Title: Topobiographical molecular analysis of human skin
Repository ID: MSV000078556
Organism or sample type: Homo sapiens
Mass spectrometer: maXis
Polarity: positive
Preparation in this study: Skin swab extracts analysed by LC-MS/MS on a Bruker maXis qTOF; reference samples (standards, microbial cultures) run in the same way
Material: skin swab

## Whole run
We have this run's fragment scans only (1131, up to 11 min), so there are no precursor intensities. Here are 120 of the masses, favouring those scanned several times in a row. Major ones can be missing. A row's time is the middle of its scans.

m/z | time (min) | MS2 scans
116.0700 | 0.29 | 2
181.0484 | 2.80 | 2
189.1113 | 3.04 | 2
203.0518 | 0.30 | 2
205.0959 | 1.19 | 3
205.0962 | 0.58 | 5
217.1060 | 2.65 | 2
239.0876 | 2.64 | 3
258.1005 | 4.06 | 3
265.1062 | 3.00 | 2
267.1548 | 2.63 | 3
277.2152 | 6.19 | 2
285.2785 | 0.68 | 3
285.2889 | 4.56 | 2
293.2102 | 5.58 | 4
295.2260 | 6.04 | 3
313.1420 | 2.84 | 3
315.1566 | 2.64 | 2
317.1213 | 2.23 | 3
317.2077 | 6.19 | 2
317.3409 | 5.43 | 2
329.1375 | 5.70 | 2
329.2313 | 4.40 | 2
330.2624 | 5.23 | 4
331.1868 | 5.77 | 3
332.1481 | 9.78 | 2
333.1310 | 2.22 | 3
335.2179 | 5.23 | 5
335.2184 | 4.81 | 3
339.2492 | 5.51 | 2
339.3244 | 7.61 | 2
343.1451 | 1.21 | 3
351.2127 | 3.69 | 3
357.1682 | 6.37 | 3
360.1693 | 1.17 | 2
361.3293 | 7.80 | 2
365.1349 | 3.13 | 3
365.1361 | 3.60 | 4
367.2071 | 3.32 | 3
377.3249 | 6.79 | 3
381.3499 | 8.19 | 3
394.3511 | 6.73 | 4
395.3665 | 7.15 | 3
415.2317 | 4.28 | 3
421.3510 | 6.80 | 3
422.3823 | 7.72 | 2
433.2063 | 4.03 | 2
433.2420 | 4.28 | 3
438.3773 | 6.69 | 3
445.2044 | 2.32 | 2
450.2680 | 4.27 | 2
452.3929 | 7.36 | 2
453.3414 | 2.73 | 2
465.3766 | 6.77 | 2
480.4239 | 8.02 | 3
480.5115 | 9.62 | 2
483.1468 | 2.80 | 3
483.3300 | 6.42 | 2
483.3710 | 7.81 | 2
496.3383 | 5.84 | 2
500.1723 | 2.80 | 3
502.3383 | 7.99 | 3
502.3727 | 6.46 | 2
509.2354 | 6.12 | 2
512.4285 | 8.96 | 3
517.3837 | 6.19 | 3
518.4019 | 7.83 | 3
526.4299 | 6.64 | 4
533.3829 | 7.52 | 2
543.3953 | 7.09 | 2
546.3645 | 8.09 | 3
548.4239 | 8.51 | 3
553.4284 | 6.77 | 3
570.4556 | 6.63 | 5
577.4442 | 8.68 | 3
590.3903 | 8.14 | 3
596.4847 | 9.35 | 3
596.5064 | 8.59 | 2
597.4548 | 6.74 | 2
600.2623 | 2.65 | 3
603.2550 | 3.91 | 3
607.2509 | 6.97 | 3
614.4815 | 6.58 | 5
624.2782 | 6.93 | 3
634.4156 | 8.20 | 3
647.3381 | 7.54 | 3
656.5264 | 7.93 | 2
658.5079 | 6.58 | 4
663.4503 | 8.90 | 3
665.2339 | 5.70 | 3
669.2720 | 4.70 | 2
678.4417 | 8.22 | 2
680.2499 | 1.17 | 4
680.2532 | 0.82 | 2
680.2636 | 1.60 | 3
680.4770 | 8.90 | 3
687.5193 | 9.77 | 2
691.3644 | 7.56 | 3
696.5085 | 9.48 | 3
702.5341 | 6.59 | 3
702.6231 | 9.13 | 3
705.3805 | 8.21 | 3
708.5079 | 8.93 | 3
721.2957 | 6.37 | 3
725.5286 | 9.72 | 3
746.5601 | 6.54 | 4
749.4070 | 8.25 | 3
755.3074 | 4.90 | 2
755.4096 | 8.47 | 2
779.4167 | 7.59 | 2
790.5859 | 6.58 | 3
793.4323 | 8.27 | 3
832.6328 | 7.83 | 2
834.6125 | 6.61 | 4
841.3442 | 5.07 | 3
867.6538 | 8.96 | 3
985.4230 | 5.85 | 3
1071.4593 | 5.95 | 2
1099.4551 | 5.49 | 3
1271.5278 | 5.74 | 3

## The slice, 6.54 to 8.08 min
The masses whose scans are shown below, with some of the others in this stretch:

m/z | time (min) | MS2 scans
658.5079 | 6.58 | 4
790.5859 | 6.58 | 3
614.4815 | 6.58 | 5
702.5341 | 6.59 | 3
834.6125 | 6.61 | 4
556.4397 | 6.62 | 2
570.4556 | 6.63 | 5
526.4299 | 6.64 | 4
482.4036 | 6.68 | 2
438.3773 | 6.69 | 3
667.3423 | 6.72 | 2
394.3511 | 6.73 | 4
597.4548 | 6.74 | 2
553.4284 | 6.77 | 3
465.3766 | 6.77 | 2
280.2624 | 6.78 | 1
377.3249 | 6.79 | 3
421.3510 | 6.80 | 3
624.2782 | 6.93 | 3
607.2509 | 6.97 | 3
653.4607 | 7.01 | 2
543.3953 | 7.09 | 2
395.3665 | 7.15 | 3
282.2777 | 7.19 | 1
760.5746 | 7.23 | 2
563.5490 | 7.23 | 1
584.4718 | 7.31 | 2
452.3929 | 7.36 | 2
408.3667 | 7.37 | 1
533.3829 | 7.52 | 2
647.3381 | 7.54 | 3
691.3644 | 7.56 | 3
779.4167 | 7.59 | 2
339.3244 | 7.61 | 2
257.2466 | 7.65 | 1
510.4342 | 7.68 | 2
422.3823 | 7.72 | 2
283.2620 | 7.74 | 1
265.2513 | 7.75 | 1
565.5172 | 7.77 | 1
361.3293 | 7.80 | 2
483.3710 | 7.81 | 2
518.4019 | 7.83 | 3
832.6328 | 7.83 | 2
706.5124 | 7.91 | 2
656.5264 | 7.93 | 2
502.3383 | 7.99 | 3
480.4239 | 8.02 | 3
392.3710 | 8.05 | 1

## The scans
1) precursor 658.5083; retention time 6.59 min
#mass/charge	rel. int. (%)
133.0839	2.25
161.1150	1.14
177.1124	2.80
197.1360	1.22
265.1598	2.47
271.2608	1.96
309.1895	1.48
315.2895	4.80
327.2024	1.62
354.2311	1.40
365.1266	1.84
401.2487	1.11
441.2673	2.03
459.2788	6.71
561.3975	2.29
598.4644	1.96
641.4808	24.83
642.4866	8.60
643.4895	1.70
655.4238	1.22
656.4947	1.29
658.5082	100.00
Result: Ion C33H72NO11+, likely [M+NH4]+ of C33H68O11; structure open. Estimated probability 0.92. Class: Organooxygen compounds.
Ranked candidates for C33H68O11 [M+NH4]+:
0.41 C13-Alcohol-10-ethoxylate, CCCCCCCCCCCCCOCCOCCOCCOCCOCCOCCOCCOCCOCCOCCO
0.11 CC(C)CCCCCCCCCCOCCOCCOCCOCCOCCOCCOCCOCCOCCOCCO
0.48 not listed
Peak formulas, by exact mass:
658.5082 precursor
641.4808 C33H69O11+
459.2788 C20H43O11+
315.2895 C19H39O3+
309.1895 C14H29O7+
271.2608 C17H35O2+
265.1598 C19H21O+
177.1124 C8H17O4+
161.1150 C8H17O3+
133.0839 C6H13O3+

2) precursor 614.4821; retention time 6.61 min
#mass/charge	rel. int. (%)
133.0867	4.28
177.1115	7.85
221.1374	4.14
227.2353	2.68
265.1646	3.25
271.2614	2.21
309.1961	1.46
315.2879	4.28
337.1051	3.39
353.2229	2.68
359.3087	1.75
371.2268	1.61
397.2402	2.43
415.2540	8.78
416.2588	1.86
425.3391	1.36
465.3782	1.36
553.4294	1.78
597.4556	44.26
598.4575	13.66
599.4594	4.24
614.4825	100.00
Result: Ion C31H68NO10+, likely [M+NH4]+ of C31H64O10; structure open. Estimated probability 0.96. Class: Organooxygen compounds.
Peak formulas, by exact mass:
614.4825 precursor
597.4556 C31H65O10+
553.4294 C29H61O9+
415.2540 C18H39O10+
315.2879 C19H39O3+
271.2614 C17H35O2+
265.1646 C12H25O6+
227.2353 C15H31O+
221.1374 C10H21O5+
177.1115 C8H17O4+
133.0867 C6H13O3+

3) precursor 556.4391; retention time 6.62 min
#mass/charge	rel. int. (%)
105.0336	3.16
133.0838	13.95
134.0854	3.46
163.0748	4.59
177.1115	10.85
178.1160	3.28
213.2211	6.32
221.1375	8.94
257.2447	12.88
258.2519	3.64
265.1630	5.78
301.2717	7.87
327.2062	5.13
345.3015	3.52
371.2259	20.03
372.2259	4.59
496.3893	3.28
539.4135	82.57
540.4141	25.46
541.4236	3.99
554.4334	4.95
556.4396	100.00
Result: Ion C28H62NO9+, likely [M+NH4]+ of C28H58O9; structure open. Estimated probability 0.97. Class: Organooxygen compounds.
Ranked candidates for C28H58O9 [M+NH4]+:
0.46 Octaethylene glycol monododecyl ether, CCCCCCCCCCCCOCCOCCOCCOCCOCCOCCOCCOCCO
0.54 not listed
Peak formulas, by exact mass:
539.4135 C28H59O9+
371.2259 C16H35O9+
301.2717 C18H37O3+
265.1630 C12H25O6+
257.2447 C16H33O2+
221.1375 C10H21O5+
213.2211 C14H29O+
177.1115 C8H17O4+
163.0748 C10H11O2+
133.0838 C6H13O3+

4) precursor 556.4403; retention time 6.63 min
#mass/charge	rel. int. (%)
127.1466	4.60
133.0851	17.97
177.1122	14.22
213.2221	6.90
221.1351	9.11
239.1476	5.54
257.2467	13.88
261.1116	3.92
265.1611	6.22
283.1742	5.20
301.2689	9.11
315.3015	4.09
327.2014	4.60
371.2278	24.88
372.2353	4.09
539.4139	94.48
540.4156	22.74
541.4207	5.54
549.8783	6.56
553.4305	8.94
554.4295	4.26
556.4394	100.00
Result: Ion C28H62NO9+, likely [M+NH4]+ of C28H58O9; structure open. Estimated probability 0.97. Class: Organooxygen compounds.
Ranked candidates for C28H58O9 [M+NH4]+:
0.46 Octaethylene glycol monododecyl ether, CCCCCCCCCCCCOCCOCCOCCOCCOCCOCCOCCOCCO
0.54 not listed
Peak formulas, by exact mass:
556.4394 precursor
539.4139 C28H59O9+
371.2278 C16H35O9+
327.2014 C14H31O8+
301.2689 C18H37O3+
283.1742 C12H27O7+
265.1611 C12H25O6+
257.2467 C16H33O2+
239.1476 C10H23O6+
221.1351 C10H21O5+
213.2221 C14H29O+
177.1122 C8H17O4+
133.0851 C6H13O3+
127.1466 C9H19+

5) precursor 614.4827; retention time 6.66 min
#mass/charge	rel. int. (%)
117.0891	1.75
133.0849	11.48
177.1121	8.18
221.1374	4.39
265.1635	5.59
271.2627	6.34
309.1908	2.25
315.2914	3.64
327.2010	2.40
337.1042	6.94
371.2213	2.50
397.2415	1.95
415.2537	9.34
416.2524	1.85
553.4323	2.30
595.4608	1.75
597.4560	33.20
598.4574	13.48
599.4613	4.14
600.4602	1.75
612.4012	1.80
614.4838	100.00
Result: Ion C31H68NO10+, likely [M+NH4]+ of C31H64O10; structure open. Estimated probability 0.95. Class: Organooxygen compounds.
Peak formulas, by exact mass:
614.4838 precursor
597.4560 C31H65O10+
553.4323 C29H61O9+
415.2537 C18H39O10+
371.2213 C16H35O9+
327.2010 C14H31O8+
309.1908 C14H29O7+
271.2627 C17H35O2+
265.1635 C12H25O6+
221.1374 C10H21O5+
177.1121 C8H17O4+
133.0849 C6H13O3+
117.0891 C6H13O2+

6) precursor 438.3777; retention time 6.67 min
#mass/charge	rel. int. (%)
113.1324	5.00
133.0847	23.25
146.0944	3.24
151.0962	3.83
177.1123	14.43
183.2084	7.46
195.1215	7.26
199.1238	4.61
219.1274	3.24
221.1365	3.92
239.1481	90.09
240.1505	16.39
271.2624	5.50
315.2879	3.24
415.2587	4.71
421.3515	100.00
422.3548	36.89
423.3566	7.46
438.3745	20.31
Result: Ion C23H52NO6+, likely [M+NH4]+ of C23H48O6; structure open. Estimated probability 0.93. Class: Organooxygen compounds.
Ranked candidates for C23H48O6 [M+NH4]+:
0.37 2-[2-[2-[2-(2-tridecoxyethoxy)ethoxy]ethoxy]ethoxy]ethanol, CCCCCCCCCCCCCOCCOCCOCCOCCOCCO
0.03 CCCCCCCCCCC(C)COCCOCCOCCOCCOCCO (in silico)
0.60 not listed
Peak formulas, by exact mass:
438.3745 precursor
421.3515 C23H49O6+
239.1481 C10H23O6+
195.1215 C8H19O5+
183.2084 C13H27+
113.1324 C8H17+

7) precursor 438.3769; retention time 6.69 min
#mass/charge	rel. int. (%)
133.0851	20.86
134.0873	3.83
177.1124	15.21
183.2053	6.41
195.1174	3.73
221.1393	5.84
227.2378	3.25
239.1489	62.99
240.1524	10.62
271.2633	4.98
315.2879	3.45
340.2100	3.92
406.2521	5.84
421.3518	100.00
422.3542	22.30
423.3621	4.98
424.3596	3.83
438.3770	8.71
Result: Ion C23H52NO6+, likely [M+NH4]+ of C23H48O6; structure open. Estimated probability 0.93. Class: Organooxygen compounds.
Ranked candidates for C23H48O6 [M+NH4]+:
0.37 2-[2-[2-[2-(2-tridecoxyethoxy)ethoxy]ethoxy]ethoxy]ethanol, CCCCCCCCCCCCCOCCOCCOCCOCCOCCO
0.03 CCCCCCCCCCC(C)COCCOCCOCCOCCOCCO (in silico)
0.60 not listed
Peak formulas, by exact mass:
438.3770 precursor
421.3518 C23H49O6+
239.1489 C10H23O6+

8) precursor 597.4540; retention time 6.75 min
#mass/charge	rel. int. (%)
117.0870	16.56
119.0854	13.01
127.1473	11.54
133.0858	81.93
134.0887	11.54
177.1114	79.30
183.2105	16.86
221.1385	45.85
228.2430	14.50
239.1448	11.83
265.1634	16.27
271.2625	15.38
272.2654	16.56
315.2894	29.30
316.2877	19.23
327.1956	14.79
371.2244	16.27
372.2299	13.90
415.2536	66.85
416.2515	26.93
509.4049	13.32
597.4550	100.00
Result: Ion C31H65O10+, likely [M+H]+ of C31H64O10; structure open. Estimated probability 0.91. Class: Organooxygen compounds.
Ranked candidates for C31H64O10 [M+H]+:
0.16 CCCCCCCCCCCCCOCCOCCOCCOCCOCCOCCOCCOCCOCCO
0.05 CC(C)CCCCCCCCCCOCCOCCOCCOCCOCCOCCOCCOCCOCCO
0.79 not listed
Peak formulas, by exact mass:
597.4550 precursor
509.4049 C27H57O8+
415.2536 C18H39O10+
371.2244 C16H35O9+
315.2894 C19H39O3+
271.2625 C17H35O2+
265.1634 C12H25O6+
239.1448 C10H23O6+
221.1385 C10H21O5+
183.2105 C13H27+
177.1114 C8H17O4+
133.0858 C6H13O3+
127.1473 C9H19+
119.0854 C9H11+

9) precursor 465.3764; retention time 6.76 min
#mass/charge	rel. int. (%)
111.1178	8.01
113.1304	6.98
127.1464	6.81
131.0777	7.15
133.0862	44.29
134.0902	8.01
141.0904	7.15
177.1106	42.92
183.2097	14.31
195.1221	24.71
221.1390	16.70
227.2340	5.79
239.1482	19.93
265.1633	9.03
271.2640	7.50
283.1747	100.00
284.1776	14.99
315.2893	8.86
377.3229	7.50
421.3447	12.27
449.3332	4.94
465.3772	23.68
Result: Ion C25H53O7+, likely [M+H]+ of C25H52O7; structure open. Estimated probability 0.93. Class: Organooxygen compounds.
Ranked candidates for C25H52O7 [M+H]+:
0.21 CCCCCCCCCCCCCOCCOCCOCCOCCOCCOCCO
0.12 CC(C)CCCCCCCCCCOCCOCCOCCOCCOCCOCCO
0.67 not listed
Peak formulas, by exact mass:
465.3772 precursor
377.3229 C21H45O5+
315.2893 C19H39O3+
283.1747 C12H27O7+
271.2640 C17H35O2+
265.1633 C12H25O6+
239.1482 C10H23O6+
227.2340 C15H31O+
195.1221 C8H19O5+
183.2097 C13H27+
141.0904 C8H13O2+
127.1464 C9H19+
113.1304 C8H17+
111.1178 C8H15+

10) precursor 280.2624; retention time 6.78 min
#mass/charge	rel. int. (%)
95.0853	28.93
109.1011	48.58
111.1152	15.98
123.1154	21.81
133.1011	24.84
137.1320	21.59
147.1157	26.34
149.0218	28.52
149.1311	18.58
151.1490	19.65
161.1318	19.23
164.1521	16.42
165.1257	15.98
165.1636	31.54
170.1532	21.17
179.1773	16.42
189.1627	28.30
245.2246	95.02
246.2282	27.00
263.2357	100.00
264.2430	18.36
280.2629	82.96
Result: Probably FA 18:2 amide, C18H33NO, as [M+H]+. Estimated probability 0.70.
Peak formulas, by exact mass:
280.2629 precursor
263.2357 C18H31O+
245.2246 C18H29+
179.1773 C13H23+
170.1532 C10H20NO+
165.1636 C12H21+
165.1257 C11H17O+
151.1490 C11H19+
149.1311 C11H17+
147.1157 C11H15+
137.1320 C10H17+
133.1011 C10H13+
123.1154 C9H15+
111.1152 C8H15+
109.1011 C8H13+
95.0853 C7H11+

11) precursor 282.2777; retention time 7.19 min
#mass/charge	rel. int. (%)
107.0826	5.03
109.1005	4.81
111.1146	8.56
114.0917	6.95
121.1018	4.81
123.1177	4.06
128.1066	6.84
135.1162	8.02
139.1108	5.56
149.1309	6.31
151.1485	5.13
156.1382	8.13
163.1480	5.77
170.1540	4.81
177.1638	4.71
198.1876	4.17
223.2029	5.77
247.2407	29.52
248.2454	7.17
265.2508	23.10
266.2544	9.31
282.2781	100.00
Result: Probably FA 18:1 amide, C18H35NO, as [M+H]+. Estimated probability 0.75.
Peak formulas, by exact mass:
282.2781 precursor
265.2508 C18H33O+
247.2407 C18H31+
223.2029 C15H27O+
170.1540 C10H20NO+
156.1382 C9H18NO+
151.1485 C11H19+
149.1309 C11H17+
139.1108 C9H15O+
135.1162 C10H15+
128.1066 C7H14NO+
123.1177 C9H15+
121.1018 C9H13+
114.0917 C6H12NO+
111.1146 C8H15+
109.1005 C8H13+

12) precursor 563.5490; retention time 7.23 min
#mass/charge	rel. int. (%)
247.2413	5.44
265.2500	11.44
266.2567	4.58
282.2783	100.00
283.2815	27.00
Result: Comes out with scan 11, and the two masses fit one molecule, C18H35NO, as [M+H]+ there and [2M+H]+ here. That would make the ion C36H71N2O2+.
Peak formulas, by exact mass:
282.2783 C18H36NO+
265.2500 C18H33O+
247.2413 C18H31+

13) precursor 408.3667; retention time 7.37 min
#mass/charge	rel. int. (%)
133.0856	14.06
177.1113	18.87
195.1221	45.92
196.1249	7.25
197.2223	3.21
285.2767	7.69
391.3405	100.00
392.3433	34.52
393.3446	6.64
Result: Ion C22H50NO5+, likely [M+NH4]+ of C22H46O5; structure open. Estimated probability 0.97. Class: Organooxygen compounds.
Ranked candidates for C22H46O5 [M+NH4]+:
0.45 2-[2-[2-(2-tetradecoxyethoxy)ethoxy]ethoxy]ethanol, CCCCCCCCCCCCCCOCCOCCOCCOCCO
0.03 CCCCCCCCCCC(C)CCOCCOCCOCCOCCO (in silico)
0.52 not listed
Peak formulas, by exact mass:
391.3405 C22H47O5+
195.1221 C8H19O5+

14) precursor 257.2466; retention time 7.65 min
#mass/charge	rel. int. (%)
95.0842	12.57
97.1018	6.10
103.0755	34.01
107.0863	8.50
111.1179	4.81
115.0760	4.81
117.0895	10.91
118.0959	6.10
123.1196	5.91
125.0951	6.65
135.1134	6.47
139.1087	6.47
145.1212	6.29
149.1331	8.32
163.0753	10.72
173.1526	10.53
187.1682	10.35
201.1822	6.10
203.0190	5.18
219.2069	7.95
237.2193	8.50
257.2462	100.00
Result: Ion formula C16H33O2+; adduct and structure open. Estimated probability 0.95.
Peak formulas, by exact mass:
257.2462 precursor
201.1822 C12H25O2+
187.1682 C11H23O2+
173.1526 C10H21O2+
145.1212 C8H17O2+
125.0951 C8H13O+
117.0895 C6H13O2+
115.0760 C6H11O2+
111.1179 C8H15+
107.0863 C8H11+
103.0755 C5H11O2+
97.1018 C7H13+
95.0842 C7H11+

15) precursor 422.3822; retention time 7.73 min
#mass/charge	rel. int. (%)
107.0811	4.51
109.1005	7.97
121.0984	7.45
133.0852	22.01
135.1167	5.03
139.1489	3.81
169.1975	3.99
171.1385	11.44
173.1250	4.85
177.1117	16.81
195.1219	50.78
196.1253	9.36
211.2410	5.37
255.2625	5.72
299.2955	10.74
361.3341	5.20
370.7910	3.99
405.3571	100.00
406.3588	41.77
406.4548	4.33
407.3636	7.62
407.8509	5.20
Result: Ion C23H52NO5+, likely [M+NH4]+ of C23H48O5; structure open. Estimated probability 0.94. Class: Organooxygen compounds.
Ranked candidates for C23H48O5 [M+NH4]+:
0.46 2-[2-[2-(2-pentadecoxyethoxy)ethoxy]ethoxy]ethanol, CCCCCCCCCCCCCCCOCCOCCOCCOCCO
0.03 CC(C)CCCC(C)CCCC(C)CCOCCOCCOCCOCCO
0.51 not listed
Peak formulas, by exact mass:
405.3571 C23H49O5+
211.2410 C15H31+
195.1219 C8H19O5+
171.1385 C10H19O2+
135.1167 C10H15+
109.1005 C8H13+

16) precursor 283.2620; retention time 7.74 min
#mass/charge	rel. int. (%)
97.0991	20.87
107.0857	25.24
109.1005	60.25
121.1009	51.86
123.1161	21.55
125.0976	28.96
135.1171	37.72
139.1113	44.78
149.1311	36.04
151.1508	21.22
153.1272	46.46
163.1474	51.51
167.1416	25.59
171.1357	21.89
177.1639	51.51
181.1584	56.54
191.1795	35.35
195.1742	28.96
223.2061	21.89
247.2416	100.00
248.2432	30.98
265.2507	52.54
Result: Ion C18H35O2+, likely [M+H]+ of C18H34O2; structure open. Estimated probability 1.00.
Peak formulas, by exact mass:
265.2507 C18H33O+
247.2416 C18H31+
223.2061 C15H27O+
195.1742 C13H23O+
181.1584 C12H21O+
171.1357 C10H19O2+
167.1416 C11H19O+
153.1272 C10H17O+
149.1311 C11H17+
139.1113 C9H15O+
135.1171 C10H15+
123.1161 C9H15+
121.1009 C9H13+
109.1005 C8H13+
107.0857 C8H11+
97.0991 C7H13+

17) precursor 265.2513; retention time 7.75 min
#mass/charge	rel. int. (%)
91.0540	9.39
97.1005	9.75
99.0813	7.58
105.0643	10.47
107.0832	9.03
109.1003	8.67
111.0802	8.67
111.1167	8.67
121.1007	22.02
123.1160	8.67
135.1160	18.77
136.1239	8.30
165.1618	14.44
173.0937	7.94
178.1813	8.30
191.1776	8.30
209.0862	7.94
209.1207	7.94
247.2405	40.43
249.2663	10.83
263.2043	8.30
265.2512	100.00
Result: Comes out with scan 16, and the two masses fit one molecule, C18H34O2, as [M+H]+ there and [M+H-H2O]+ here. The ion is then C18H33O+.
Peak formulas, by exact mass:
265.2512 precursor
247.2405 C18H31+
191.1776 C14H23+
165.1618 C12H21+
135.1160 C10H15+
123.1160 C9H15+
121.1007 C9H13+
111.1167 C8H15+
111.0802 C7H11O+
109.1003 C8H13+
107.0832 C8H11+
99.0813 C6H11O+
97.1005 C7H13+
91.0540 C7H7+

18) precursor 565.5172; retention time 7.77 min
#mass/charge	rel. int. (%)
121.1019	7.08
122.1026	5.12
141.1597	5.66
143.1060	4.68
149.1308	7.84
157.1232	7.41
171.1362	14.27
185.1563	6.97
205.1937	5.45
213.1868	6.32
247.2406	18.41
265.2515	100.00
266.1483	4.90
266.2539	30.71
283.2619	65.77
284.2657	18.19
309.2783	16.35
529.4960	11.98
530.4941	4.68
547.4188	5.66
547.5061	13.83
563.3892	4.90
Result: Comes out with scan 16, and together they fit one molecule, C18H34O2, as [M+H]+ there and [2M+H]+ here. That would make the ion C36H69O4+.
Peak formulas, by exact mass:
547.5061 C36H67O3+
529.4960 C36H65O2+
309.2783 C20H37O2+
283.2619 C18H35O2+
265.2515 C18H33O+
247.2406 C18H31+
205.1937 C15H25+
171.1362 C10H19O2+
157.1232 C9H17O2+
149.1308 C11H17+
143.1060 C8H15O2+
121.1019 C9H13+

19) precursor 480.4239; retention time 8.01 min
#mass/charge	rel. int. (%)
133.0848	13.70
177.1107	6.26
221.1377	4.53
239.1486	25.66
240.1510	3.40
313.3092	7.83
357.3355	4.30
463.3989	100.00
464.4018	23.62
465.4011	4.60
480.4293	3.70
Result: Ion C26H58NO6+, likely [M+NH4]+ of C26H54O6; structure open. Estimated probability 0.97. Class: Organooxygen compounds.
Ranked candidates for C26H54O6 [M+NH4]+:
0.46 2-[2-[2-[2-(2-hexadecoxyethoxy)ethoxy]ethoxy]ethoxy]ethanol, CCCCCCCCCCCCCCCCOCCOCCOCCOCCOCCO
0.54 not listed
Peak formulas, by exact mass:
463.3989 C26H55O6+
239.1486 C10H23O6+

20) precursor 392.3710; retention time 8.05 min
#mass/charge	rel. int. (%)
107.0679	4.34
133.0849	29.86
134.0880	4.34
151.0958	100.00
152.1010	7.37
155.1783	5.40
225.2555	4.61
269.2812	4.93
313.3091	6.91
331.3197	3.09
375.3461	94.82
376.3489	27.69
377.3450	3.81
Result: Ion C22H50NO4+, likely [M+NH4]+ of C22H46O4; structure open. Estimated probability 0.97.
Ranked candidates for C22H46O4 [M+NH4]+:
0.29 2-[2-(2-hexadecoxyethoxy)ethoxy]ethanol, CCCCCCCCCCCCCCCCOCCOCCOCCO
0.12 2-[2-[2-(2-hexyldecoxy)ethoxy]ethoxy]ethanol, CCCCCCCCC(CCCCCC)COCCOCCOCCO
0.59 not listed
Peak formulas, by exact mass:
375.3461 C22H47O4+
313.3091 C20H41O2+
155.1783 C11H23+
151.0958 C6H15O4+
107.0679 C4H11O3+

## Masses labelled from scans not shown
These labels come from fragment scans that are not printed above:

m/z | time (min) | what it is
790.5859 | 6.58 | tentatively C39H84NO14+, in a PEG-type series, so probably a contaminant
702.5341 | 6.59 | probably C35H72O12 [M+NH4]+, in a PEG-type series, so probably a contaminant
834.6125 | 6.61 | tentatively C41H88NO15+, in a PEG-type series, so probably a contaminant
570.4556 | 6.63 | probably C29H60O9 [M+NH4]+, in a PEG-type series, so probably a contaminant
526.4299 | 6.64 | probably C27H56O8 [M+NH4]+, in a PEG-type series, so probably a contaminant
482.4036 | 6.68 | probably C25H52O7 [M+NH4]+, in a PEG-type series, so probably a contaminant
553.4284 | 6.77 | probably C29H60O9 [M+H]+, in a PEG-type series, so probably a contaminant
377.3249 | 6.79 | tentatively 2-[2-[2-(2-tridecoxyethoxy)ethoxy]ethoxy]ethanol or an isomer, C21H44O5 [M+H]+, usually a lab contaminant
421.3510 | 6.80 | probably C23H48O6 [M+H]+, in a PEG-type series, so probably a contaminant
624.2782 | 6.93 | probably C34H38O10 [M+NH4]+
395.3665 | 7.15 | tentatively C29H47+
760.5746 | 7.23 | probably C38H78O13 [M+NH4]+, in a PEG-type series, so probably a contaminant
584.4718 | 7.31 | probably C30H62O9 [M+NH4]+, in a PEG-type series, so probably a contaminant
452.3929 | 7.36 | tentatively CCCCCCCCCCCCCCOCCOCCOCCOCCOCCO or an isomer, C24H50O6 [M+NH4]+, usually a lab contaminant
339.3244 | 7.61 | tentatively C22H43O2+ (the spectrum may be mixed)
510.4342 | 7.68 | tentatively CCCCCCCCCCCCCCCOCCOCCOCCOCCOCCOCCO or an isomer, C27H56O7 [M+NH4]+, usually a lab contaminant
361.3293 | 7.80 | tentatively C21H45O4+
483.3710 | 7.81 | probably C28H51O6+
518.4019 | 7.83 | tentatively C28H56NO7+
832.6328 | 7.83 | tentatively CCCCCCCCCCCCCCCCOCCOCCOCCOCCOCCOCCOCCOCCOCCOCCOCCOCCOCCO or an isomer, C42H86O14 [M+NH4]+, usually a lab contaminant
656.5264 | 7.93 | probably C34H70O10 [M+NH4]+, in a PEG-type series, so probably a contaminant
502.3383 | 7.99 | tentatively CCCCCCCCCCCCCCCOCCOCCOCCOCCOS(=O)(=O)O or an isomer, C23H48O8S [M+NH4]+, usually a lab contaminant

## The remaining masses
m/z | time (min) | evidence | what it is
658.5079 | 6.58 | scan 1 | probably C33H68O11 [M+NH4]+, in a PEG-type series, so probably a contaminant
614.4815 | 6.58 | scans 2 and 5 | probably C31H64O10 [M+NH4]+, in a PEG-type series, so probably a contaminant
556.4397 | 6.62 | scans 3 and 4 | probably C28H58O9 [M+NH4]+, in a PEG-type series, so probably a contaminant
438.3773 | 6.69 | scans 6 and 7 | probably C23H48O6 [M+NH4]+, in a PEG-type series, so probably a contaminant
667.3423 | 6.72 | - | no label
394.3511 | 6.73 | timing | probably [M+NH4]+ of the molecule that gives 377.3249 (C21H44O5), usually a lab contaminant
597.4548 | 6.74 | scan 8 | probably C31H64O10 [M+H]+, in a PEG-type series, so probably a contaminant
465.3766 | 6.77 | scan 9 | probably C25H52O7 [M+H]+, in a PEG-type series, so probably a contaminant
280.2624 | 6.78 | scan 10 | likely FA 18:2 amide, C18H33NO [M+H]+
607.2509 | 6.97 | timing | probably [M+H]+ of the molecule that gives 624.2782 (C34H38O10)
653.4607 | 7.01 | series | probably an ethoxylated polymer, in a series with steps of C2H4O
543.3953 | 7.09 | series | probably an ethoxylated polymer, in a series with steps of C2H4O
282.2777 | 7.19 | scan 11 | likely FA 18:1 amide, C18H35NO [M+H]+, usually a lab contaminant
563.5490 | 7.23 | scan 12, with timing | probably [2M+H]+ of the molecule that gives 282.2777 (likely FA 18:1 amide), usually a lab contaminant
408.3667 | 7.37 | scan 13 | probably C22H46O5 [M+NH4]+
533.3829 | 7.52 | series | probably an ethoxylated polymer, in a series with steps of C2H4O
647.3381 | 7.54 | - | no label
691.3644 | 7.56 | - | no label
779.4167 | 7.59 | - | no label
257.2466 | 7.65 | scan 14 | C16H33O2+
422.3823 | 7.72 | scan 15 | probably C23H48O5 [M+NH4]+
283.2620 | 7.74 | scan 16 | probably C18H34O2 [M+H]+
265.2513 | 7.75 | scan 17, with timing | probably [M+H-H2O]+ of the molecule that gives 283.2620 (C18H34O2)
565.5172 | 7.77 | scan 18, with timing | probably [2M+H]+ of the molecule that gives 283.2620 (C18H34O2)
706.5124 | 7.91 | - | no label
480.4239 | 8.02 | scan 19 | probably C26H54O6 [M+NH4]+
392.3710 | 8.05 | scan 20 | probably C22H46O4 [M+NH4]+

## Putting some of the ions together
- At 6.79 min, 2 masses probably come from one molecule, tentatively 2-[2-[2-(2-tridecoxyethoxy)ethoxy]ethoxy]ethanol or an isomer (C21H44O5), usually a lab contaminant: 377.3249 [M+H]+ and 394.3511 [M+NH4]+.
- At 6.93 min, 2 masses probably come from one molecule, C34H38O10: 624.2782 [M+NH4]+ and 607.2509 [M+H]+.
- At 7.19 min, 2 masses probably come from one molecule, likely FA 18:1 amide (C18H35NO), usually a lab contaminant: 282.2777 [M+H]+ and 563.5490 [2M+H]+.
- At 7.74 min, 3 masses probably come from one molecule, C18H34O2: 283.2620 [M+H]+, 265.2513 [M+H-H2O]+ and 565.5172 [2M+H]+.